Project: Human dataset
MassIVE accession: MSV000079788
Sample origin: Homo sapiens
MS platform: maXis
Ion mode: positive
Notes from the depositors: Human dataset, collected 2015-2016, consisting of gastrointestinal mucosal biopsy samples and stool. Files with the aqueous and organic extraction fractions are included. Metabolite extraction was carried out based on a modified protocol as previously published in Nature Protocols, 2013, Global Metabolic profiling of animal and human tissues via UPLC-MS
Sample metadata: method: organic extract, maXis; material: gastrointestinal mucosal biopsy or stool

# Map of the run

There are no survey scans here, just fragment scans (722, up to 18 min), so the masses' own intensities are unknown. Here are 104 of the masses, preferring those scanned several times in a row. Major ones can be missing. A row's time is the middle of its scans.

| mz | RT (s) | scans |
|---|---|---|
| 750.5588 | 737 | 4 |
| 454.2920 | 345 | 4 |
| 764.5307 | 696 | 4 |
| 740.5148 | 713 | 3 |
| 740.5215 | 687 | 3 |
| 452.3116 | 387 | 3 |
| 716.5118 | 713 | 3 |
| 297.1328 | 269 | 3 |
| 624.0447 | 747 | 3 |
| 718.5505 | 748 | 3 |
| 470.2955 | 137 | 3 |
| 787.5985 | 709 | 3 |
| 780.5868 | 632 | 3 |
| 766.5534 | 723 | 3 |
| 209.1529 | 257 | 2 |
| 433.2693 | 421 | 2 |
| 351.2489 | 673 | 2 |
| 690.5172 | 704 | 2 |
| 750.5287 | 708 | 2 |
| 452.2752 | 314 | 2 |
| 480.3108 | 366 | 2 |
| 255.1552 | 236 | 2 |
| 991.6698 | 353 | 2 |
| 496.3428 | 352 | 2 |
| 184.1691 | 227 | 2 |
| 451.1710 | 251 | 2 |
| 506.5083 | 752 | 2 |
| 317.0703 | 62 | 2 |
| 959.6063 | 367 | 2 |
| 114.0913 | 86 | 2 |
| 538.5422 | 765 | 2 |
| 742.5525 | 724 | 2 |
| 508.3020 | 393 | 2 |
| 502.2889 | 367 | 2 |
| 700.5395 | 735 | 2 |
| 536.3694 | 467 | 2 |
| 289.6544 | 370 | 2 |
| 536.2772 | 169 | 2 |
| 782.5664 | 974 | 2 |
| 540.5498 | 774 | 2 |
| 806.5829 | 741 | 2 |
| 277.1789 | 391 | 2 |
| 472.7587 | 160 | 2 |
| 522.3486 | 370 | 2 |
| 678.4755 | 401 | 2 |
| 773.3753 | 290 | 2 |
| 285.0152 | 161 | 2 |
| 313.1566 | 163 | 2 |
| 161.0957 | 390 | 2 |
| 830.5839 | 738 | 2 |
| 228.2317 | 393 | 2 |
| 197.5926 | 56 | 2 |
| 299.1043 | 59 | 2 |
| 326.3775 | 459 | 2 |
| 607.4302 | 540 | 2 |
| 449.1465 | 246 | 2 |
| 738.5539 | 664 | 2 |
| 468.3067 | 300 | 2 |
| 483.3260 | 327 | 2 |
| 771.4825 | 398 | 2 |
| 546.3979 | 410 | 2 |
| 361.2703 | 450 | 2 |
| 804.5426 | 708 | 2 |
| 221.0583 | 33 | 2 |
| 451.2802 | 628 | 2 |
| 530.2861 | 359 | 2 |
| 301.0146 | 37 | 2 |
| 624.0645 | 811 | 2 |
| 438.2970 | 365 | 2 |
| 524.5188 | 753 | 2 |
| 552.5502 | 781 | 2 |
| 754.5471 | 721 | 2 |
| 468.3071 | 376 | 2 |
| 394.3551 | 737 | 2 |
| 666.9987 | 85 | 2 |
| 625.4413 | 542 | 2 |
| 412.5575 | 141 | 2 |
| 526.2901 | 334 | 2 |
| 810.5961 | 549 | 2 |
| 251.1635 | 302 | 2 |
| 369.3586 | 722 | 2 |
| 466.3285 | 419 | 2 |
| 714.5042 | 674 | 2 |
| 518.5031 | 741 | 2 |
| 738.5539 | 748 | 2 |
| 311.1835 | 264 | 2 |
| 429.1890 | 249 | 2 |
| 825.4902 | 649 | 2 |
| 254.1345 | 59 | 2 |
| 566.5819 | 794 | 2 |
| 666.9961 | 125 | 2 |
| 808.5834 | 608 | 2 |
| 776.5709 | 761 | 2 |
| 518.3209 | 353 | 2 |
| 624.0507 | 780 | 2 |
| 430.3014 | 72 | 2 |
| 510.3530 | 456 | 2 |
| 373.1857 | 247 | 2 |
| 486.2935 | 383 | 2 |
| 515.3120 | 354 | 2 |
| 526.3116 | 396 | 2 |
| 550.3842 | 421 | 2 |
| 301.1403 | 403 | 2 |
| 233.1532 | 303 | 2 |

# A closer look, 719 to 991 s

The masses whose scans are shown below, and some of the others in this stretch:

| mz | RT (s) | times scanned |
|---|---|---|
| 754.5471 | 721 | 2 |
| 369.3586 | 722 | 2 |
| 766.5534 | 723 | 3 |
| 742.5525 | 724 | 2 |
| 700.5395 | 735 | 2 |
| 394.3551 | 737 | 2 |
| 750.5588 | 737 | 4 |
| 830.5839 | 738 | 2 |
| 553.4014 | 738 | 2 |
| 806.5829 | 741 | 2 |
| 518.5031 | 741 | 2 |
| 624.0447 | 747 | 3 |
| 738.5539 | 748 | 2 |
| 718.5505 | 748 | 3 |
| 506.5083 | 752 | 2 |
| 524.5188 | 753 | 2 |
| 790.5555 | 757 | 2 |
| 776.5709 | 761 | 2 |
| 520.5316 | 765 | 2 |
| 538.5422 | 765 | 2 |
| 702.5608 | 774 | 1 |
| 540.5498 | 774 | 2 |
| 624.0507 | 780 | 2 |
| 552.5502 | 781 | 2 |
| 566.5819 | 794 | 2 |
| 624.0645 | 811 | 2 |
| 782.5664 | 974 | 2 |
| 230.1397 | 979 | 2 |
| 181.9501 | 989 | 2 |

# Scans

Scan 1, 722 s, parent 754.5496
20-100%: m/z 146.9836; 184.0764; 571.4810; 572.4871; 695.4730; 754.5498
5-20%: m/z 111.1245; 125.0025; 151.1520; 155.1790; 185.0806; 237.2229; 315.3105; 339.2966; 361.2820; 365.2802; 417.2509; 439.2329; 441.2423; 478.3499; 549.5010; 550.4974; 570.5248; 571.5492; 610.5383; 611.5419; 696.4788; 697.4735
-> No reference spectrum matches. Formula: undetermined. Neutral losses: C3H9N to 695.4730. By mass alone: 155.1790 C11H23+.

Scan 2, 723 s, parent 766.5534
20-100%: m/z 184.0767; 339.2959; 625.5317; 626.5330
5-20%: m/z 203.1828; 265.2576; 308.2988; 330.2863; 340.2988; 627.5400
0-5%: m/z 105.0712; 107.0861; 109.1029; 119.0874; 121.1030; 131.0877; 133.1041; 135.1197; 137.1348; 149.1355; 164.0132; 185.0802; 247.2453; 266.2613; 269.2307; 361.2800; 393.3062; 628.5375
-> Tentative composition C40H81NO10P+. A better scan would help confirm this.
Peaks: 184.0767 = C12H10NO+; 625.5317 = C38H74O4P+ (loss of C2H7NO6)

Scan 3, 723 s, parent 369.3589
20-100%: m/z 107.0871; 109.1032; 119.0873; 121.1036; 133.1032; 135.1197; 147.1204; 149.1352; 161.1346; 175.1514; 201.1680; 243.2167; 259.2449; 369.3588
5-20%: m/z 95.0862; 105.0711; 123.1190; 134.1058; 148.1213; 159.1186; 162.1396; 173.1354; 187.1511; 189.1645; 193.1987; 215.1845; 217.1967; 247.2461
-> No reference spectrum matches. Formula: undetermined. By mass alone: 95.0862 C7H11+.

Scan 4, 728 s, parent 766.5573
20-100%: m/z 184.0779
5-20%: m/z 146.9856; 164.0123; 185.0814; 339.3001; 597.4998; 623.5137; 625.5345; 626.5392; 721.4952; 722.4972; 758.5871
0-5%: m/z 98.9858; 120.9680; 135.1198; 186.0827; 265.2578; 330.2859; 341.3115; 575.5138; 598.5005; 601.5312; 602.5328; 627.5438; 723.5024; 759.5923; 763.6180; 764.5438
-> Tentative composition C40H81NO10P+. Some main peaks are unassigned, so the spectrum may be mixed.

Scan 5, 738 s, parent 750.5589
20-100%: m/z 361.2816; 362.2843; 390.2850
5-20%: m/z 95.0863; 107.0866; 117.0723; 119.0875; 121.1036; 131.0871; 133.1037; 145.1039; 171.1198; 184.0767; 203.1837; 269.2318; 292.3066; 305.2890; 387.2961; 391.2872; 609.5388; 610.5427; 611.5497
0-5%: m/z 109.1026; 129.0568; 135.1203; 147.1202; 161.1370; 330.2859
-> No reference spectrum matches. Formula: undetermined. Neutral losses: C2H8NO4P to 609.5388. By mass alone: 95.0863 C7H11+.

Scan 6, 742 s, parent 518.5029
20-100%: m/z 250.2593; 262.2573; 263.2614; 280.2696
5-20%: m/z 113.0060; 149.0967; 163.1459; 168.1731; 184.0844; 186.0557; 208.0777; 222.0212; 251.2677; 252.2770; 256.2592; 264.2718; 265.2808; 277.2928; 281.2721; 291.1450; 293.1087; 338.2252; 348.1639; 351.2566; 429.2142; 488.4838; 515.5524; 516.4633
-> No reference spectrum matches. Formula: undetermined. By mass alone: 168.1731 C11H22N+, 149.0967 C10H13O+.

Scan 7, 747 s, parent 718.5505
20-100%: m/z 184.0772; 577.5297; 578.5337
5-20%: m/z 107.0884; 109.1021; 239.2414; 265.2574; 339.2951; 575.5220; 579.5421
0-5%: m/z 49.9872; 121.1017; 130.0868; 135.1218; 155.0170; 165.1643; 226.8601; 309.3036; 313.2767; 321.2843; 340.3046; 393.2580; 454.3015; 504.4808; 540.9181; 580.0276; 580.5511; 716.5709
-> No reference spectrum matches. Formula: undetermined. Neutral losses: C2H8NO4P to 577.5297. By mass alone: 109.1021 C8H13+.

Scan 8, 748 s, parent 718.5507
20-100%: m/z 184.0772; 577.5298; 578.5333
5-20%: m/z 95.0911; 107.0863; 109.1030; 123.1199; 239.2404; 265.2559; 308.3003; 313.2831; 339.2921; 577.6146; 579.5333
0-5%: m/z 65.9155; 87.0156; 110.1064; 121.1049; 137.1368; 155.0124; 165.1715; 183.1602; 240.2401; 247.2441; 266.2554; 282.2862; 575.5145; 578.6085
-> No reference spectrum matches. Formula: undetermined. Neutral losses: C2H8NO4P to 577.5298. By mass alone: 107.0863 C8H11+.

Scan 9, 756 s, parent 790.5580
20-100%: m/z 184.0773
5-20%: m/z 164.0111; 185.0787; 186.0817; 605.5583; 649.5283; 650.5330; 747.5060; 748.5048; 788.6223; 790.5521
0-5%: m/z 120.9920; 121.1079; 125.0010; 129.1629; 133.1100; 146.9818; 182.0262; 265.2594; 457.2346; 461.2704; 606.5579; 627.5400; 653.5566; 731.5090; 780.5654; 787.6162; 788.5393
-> Tentative composition C42H81NO10P+.

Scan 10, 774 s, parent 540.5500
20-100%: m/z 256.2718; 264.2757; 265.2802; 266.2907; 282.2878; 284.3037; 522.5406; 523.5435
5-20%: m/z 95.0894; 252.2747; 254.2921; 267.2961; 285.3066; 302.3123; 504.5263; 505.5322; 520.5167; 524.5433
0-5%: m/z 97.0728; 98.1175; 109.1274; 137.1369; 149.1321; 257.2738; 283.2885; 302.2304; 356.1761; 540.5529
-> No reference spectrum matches. Formula: undetermined. Neutral losses: H2O to 522.5406, 2 H2O to 504.5263.

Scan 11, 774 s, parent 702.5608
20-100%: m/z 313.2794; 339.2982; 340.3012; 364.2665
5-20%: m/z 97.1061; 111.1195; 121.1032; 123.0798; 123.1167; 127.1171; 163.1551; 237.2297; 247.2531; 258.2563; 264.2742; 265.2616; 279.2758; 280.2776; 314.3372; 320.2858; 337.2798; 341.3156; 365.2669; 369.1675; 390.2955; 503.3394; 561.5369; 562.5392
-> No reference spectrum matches. Formula: undetermined. By mass alone: 163.1551 C6H19N4O+, 123.1167 C9H15+.

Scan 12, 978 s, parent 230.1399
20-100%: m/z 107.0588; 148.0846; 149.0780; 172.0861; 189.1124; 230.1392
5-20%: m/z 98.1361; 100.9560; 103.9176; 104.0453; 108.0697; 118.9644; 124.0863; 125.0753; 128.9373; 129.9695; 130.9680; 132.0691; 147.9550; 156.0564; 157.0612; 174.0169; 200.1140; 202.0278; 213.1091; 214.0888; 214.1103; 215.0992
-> Ion formula C12H16N5+; adduct and structure open. A better scan would help confirm this. Some main peaks are unassigned, so the spectrum may be mixed.

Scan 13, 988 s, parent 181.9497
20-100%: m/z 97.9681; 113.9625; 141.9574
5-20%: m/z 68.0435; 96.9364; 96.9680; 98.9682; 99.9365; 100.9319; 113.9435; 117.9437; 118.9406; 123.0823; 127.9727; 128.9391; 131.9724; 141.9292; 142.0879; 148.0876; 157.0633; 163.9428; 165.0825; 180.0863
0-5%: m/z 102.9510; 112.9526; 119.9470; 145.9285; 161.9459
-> Likely inorganic or metal-containing ion.

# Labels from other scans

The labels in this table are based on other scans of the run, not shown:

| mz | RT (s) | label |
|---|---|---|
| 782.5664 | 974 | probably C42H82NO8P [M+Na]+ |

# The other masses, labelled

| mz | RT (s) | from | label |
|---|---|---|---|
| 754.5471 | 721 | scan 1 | unlabelled |
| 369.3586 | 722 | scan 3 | unlabelled |
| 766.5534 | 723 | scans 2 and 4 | tentatively C40H81NO10P+ |
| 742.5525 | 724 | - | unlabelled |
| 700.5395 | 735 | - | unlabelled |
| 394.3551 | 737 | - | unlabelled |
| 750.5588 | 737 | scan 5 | unlabelled |
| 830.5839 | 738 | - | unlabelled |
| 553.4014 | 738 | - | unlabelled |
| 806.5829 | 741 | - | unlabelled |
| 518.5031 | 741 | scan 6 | unlabelled |
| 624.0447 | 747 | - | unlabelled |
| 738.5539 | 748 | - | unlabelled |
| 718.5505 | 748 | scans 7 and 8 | unlabelled |
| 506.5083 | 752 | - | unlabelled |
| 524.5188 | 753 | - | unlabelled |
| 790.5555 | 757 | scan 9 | tentatively C42H81NO10P+ |
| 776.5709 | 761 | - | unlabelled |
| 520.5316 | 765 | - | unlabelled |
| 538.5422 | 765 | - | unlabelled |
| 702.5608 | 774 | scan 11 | unlabelled |
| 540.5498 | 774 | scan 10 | unlabelled |
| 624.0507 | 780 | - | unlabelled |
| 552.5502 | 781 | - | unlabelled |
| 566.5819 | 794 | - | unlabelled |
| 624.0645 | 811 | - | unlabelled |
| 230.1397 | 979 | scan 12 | probably C12H16N5+ (the spectrum may be mixed) |
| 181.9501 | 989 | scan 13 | probably an inorganic or metal-containing ion |